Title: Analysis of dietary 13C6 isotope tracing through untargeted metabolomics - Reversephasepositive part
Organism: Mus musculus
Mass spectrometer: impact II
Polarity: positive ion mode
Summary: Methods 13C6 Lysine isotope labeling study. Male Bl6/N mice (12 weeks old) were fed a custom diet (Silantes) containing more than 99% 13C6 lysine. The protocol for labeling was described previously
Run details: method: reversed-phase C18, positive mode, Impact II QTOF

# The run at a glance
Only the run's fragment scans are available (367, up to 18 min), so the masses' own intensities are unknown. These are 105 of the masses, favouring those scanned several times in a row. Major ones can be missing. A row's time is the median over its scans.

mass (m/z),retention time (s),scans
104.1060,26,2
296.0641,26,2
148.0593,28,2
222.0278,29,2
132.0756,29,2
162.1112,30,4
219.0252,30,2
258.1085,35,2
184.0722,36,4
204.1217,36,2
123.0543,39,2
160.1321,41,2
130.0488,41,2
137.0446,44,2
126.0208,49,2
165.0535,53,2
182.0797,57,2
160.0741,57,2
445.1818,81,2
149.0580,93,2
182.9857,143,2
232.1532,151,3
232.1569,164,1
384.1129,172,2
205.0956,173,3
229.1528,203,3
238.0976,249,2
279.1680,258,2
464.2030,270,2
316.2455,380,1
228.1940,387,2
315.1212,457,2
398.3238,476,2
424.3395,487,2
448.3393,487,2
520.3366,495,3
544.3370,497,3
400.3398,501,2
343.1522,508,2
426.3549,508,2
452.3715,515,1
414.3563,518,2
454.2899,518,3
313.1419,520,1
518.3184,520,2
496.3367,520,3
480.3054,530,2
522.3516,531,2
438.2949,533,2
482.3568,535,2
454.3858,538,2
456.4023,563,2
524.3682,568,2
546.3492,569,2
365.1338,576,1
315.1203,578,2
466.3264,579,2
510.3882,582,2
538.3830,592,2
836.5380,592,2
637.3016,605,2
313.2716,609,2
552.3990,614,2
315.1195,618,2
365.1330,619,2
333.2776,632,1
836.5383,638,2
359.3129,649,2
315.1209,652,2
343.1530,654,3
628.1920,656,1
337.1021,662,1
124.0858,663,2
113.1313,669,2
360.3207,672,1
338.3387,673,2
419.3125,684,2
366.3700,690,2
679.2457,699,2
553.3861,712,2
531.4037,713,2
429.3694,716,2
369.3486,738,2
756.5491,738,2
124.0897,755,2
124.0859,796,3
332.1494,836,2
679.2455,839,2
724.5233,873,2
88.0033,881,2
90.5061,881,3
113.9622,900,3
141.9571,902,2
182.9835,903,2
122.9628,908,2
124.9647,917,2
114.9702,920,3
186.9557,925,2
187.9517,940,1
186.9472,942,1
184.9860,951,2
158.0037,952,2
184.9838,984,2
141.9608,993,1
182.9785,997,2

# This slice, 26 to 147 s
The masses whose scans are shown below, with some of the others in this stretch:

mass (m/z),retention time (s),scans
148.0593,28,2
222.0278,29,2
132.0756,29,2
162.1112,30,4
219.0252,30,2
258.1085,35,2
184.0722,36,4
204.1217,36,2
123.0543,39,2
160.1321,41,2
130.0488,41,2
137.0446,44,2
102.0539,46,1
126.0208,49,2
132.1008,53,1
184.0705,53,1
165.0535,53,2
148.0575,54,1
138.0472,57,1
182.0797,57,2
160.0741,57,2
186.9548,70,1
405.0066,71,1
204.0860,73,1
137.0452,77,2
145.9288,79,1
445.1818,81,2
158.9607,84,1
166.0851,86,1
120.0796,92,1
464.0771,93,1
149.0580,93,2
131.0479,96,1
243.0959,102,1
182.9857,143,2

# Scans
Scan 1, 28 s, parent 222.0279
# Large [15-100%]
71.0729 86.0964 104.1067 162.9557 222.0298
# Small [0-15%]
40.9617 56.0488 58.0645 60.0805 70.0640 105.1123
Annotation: Ion formula C5H14KNO4P+; adduct and structure open. Another ion of the same compound would help confirm this. (p = 0.95).
Assigned peaks:
- 222.0298: C5H14KNO4P+ (precursor)
- 162.9557: C2H5KO4P+ (C3H9N lost)
- 104.1067: C5H14NO+ (KO3P lost)
- 86.0964: C5H12N+ (H2KO4P lost)
- 60.0805: C3H10N+ (C2H4KO4P lost)
- 58.0645: C3H8N+ (C2H6KO4P lost)
- 56.0488: C3H6N+

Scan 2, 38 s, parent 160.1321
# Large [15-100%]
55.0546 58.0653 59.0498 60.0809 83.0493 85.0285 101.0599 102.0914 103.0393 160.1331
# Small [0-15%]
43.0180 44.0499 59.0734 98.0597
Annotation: Ion formula C8H18NO2+; adduct and structure open. (p = 1.00). Class: Organonitrogen compounds.
Assigned peaks:
- 160.1331: C8H18NO2+ (precursor)
- 102.0914: C5H12NO+ (C3H6O lost)
- 101.0599: C5H9O2+ (C3H9N lost)
- 98.0597: C5H8NO+
- 85.0285: C4H5O2+
- 83.0493: C5H7O+
- 60.0809: C3H10N+ (C5H8O2 lost)
- 59.0498: C3H7O+ (C5H11NO lost)
- 58.0653: C3H8N+ (C5H10O2 lost)
- 55.0546: C4H7+ (C4H11NO2 lost)
- 44.0499: C2H6N+ (C6H12O2 lost)
- 43.0180: C2H3O+ (C6H15NO lost)

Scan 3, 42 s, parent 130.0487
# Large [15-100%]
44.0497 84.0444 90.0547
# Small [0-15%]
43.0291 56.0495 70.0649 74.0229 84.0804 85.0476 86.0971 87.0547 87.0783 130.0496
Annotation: Best ion formula, uncertain: C5H8NO3+. (p = 0.73).
Assigned peaks:
- 130.0496: C5H8NO3+ (precursor)
- 84.0444: C4H6NO+ (CH2O2 lost)
- 74.0229: C2H4NO2+ (C3H4O lost)
- 56.0495: C3H6N+ (C2H2O3 lost)
- 44.0497: C2H6N+ (C3H2O3 lost)

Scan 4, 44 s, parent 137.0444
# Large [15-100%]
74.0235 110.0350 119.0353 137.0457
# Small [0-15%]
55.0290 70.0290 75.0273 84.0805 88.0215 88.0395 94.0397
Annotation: [M+H]+ of C5H4N4O, probably Hypoxanthine, Oc1ncnc2nc[nH]c12.

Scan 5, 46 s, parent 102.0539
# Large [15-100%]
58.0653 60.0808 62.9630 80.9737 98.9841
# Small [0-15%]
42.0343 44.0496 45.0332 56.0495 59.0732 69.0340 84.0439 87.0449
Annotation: Best ion formula, uncertain: C4H8NO2+. Possibly formed in the source. Some main peaks are unassigned, so the spectrum may be mixed.

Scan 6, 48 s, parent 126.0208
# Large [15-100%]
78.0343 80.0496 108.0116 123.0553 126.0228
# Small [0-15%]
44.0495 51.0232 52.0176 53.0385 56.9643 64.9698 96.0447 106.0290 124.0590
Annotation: Ion formula C2H8NO3S+; adduct and structure open. Some main peaks are unassigned, so the spectrum may be mixed.

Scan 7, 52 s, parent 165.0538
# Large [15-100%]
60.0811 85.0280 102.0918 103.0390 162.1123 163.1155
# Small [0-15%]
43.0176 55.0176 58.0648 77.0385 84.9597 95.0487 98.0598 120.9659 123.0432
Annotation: Best ion formula, uncertain: C9H9O3+. Another ion of the same compound would help confirm this. Some main peaks are unassigned, so the spectrum may be mixed.

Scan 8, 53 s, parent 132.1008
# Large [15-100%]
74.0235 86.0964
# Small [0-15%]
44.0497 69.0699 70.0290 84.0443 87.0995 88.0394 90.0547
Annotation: [M+H]+ of C6H13NO2; a weak lead is Leucine, CC(C)CC(N)C(=O)O or something close to it. (p = 0.55). Class: Carboxylic acids and derivatives.
Assigned peaks:
- 90.0547: C3H8NO2+ (C3H6 lost)
- 88.0394: C3H6NO2+ (C3H8 lost)
- 86.0964: C5H12N+ (CH2O2 lost)
- 84.0443: C4H6NO+
- 74.0235: C2H4NO2+ (C4H10 lost)
- 70.0290: C3H4NO+
- 69.0699: C5H9+ (CH5NO2 lost)
- 44.0497: C2H6N+ (C4H8O2 lost)

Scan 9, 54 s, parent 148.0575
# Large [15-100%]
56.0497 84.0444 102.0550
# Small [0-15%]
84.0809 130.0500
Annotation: Not annotated.

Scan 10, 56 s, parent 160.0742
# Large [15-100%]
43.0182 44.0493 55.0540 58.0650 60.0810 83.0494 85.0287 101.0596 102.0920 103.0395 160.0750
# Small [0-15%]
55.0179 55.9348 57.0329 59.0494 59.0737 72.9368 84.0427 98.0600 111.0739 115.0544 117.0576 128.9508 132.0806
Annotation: Best ion formula, uncertain: C10H10NO+. Possibly formed in the source.

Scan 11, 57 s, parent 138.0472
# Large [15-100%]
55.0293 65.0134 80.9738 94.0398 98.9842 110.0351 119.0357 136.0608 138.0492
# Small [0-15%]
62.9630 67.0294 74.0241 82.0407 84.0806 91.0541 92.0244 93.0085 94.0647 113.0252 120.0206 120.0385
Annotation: Unassigned.

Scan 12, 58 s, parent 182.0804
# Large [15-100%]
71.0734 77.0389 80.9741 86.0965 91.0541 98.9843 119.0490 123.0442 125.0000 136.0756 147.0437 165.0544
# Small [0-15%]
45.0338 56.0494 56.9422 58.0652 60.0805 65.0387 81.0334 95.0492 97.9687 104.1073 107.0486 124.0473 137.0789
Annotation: [M+H]+ of C9H11NO3, probably Tyrosine, NC(Cc1ccc(O)cc1)C(=O)O. (p = 0.87). Class: Carboxylic acids and derivatives.
Assigned peaks:
- 165.0544: C9H9O3+ (NH3 lost)
- 147.0437: C9H7O2+ (H2O + NH3 lost)
- 136.0756: C8H10NO+ tyrosine immonium
- 123.0442: C7H7O2+ (C2H5NO lost)
- 119.0490: C8H7O+ (CH5NO2 lost)
- 107.0486: C7H7O+ hydroxybenzyl
- 95.0492: C6H7O+ (*c1ccc(O)cc1)
- 91.0541: C7H7+ benzyl/tropylium
- 81.0334: C5H5O+ (C4H7NO2 lost)
- 77.0389: C6H5+ phenyl
- 65.0387: C5H5+ (C4H7NO3 lost)
- 58.0652: C3H8N+ (C6H4O3 lost)
- 56.0494: C3H6N+ (C6H6O3 lost)
- 45.0338: C2H5O+ (C7H7NO2 lost)
Ranked candidates for C9H11NO3 [M+H]+:
- Tyrosine, NC(Cc1ccc(O)cc1)C(=O)O 87%
- none of these 13%

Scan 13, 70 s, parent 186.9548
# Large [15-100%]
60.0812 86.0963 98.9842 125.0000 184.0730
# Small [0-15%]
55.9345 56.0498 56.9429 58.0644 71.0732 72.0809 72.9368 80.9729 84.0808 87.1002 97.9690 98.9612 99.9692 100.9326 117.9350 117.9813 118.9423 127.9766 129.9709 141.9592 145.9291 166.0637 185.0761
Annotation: Reads as inorganic or metal-containing ion. This scan alone may not settle the call. (p = 0.78)

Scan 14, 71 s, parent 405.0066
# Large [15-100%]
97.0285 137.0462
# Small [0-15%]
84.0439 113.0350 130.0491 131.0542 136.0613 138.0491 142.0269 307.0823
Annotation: [M+H]+ of C9H14N2O12P2; a weak lead is Uridine 5'-diphosphate, O=c1ccn(C2OC(COP(=O)(O)OP(=O)(O)O)C(O)C2O)c(=O)[nH]1 or something close to it. (p = 0.68).
Assigned peaks:
- 142.0269: C2H9NO4P+
- 137.0462: C7H7NO2+•
- 136.0613: C4H10NO4+
- 130.0491: C5H8NO3+
- 113.0350: C4H5N2O2+
- 97.0285: C5H5O2+
- 84.0439: C4H6NO+
Ranked candidates for C9H14N2O12P2 [M+H]+:
- Uridine 5'-diphosphate, O=c1ccn(C2OC(COP(=O)(O)OP(=O)(O)O)C(O)C2O)c(=O)[nH]1 47%
- none of these 53%

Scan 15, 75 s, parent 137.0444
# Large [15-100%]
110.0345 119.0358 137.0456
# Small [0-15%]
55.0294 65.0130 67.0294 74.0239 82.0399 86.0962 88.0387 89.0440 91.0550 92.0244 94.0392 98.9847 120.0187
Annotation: [M+H]+ of C5H4N4O, probably Hypoxanthine, Oc1ncnc2nc[nH]c12. (p = 0.72). Class: Imidazopyrimidines.
Assigned peaks:
- 137.0456: C5H5N4O+ (precursor)
- 119.0358: C5H3N4+ (H2O lost)
- 110.0345: C4H4N3O+ (HCN lost)
- 94.0392: C4H4N3+ (HNCO lost)
- 92.0244: C4H2N3+ (CH3NO lost)
- 82.0399: C3H4N3+ (C2HNO lost)
- 67.0294: C3H3N2+ (C2H2N2O lost)
- 65.0130: C3HN2+ (C2H4N2O lost)
- 55.0294: C2H3N2+ (C3H2N2O lost)
Ranked candidates for C5H4N4O [M+H]+:
- Hypoxanthine, Oc1ncnc2nc[nH]c12 72%
- Allopurinol, Oc1ncnc2n[nH]cc12 8%
- 3,4-dihydroimidazo[4,5-b]pyrazin-5-one, O=c1cnc2nc[nH]c2[nH]1 5%
- none of these 15%

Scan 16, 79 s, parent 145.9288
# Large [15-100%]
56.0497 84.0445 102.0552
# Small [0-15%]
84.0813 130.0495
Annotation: Not annotated.

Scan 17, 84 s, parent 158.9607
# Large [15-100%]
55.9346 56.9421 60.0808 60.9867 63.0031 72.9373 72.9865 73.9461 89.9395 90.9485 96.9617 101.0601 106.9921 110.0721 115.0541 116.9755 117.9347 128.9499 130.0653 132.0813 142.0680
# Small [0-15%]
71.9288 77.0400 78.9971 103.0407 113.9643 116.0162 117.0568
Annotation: Reads as inorganic or metal-containing ion. (p = 0.80)

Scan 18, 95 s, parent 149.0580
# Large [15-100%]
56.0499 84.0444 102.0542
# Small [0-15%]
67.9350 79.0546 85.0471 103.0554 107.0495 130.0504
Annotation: Low-mass fragments fit 107.0495 C7H7O+, 84.0444 C4H6NO+, 79.0546 C6H7+, 56.0499 C3H6N+. Possible markers: 84.0444 (glutamate or glutamine fragment).

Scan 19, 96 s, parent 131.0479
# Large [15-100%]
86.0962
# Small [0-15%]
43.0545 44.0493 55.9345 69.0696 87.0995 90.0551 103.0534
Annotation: Precursor loses CO to 103.0534. Low-mass fragments fit 103.0534 C8H7+, 69.0696 C5H9+.

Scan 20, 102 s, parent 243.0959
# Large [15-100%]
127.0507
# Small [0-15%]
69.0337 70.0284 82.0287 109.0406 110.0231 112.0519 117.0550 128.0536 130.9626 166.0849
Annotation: [M+H]+ of C10H14N2O5, probably Thymidine, Cc1cn(C2CC(O)C(CO)O2)c(=O)[nH]c1=O. (p = 0.75). Class: Pyrimidine nucleosides.
Assigned peaks:
- 127.0507: C5H7N2O2+ (*n1cc(C)c(=O)[nH]c1=O)
- 117.0550: C5H9O3+ (*C1CC(O)C(CO)O1)
- 110.0231: C5H4NO2+ (C5H11NO3 lost)
- 82.0287: C4H4NO+ (C6H11NO4 lost)
- 70.0284: C3H4NO+ (C7H11NO4 lost)
- 69.0337: C4H5O+ (C6H10N2O4 lost)
Ranked candidates for C10H14N2O5 [M+H]+:
- Thymidine, Cc1cn(C2CC(O)C(CO)O2)c(=O)[nH]c1=O 75%
- CC=C1C(=O)NC(=O)N1C1CC(O)C(CO)O1 4%
- none of these 21%

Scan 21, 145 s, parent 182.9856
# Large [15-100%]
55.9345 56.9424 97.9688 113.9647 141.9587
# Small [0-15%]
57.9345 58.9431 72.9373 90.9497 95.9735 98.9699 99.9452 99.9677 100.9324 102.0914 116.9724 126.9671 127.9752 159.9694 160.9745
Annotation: Reads as inorganic or metal-containing ion. (p = 0.80)

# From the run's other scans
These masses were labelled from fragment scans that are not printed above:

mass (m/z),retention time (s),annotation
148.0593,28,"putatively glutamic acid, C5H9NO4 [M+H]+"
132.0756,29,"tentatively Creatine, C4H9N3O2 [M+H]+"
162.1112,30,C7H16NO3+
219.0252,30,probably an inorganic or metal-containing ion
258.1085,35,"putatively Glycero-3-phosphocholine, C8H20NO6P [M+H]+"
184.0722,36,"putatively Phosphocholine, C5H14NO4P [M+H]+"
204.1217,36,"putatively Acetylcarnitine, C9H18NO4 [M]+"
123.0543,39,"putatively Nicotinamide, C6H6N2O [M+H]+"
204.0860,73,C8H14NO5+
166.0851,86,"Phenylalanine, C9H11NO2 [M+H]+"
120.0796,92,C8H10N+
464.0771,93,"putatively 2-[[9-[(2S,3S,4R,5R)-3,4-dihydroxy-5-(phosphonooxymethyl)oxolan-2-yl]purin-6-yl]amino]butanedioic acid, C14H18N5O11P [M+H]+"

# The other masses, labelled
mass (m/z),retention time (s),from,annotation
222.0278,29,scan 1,probably C5H14KNO4P+
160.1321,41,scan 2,C8H18NO2+
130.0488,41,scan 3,tentatively C5H8NO3+
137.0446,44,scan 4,"likely Hypoxanthine, C5H4N4O [M+H]+"
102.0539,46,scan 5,tentatively C4H8NO2+ (the spectrum may be mixed)
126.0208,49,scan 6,probably C2H8NO3S+ (the spectrum may be mixed)
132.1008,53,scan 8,"tentatively Leucine or an isomer, C6H13NO2 [M+H]+"
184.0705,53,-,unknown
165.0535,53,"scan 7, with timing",probably [M+H-NH3]+ of the molecule that gives 182.0797 (likely Tyrosine)
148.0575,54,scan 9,unknown
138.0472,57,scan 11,unknown
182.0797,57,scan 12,"likely Tyrosine, C9H11NO3 [M+H]+"
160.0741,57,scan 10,tentatively C10H10NO+
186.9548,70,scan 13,probably an inorganic or metal-containing ion
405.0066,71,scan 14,"tentatively Uridine 5'-diphosphate or an isomer, C9H14N2O12P2 [M+H]+"
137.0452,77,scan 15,"likely Hypoxanthine, C5H4N4O [M+H]+"
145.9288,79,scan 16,unknown
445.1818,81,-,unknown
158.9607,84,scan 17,probably an inorganic or metal-containing ion
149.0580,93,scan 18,unknown
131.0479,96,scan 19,unknown
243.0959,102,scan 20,"likely Thymidine, C10H14N2O5 [M+H]+"
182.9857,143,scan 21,probably an inorganic or metal-containing ion

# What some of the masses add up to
- At 57 s, 2 masses probably come from one molecule, likely Tyrosine (C9H11NO3): 182.0797 [M+H]+ and 165.0535 [M+H-NH3]+.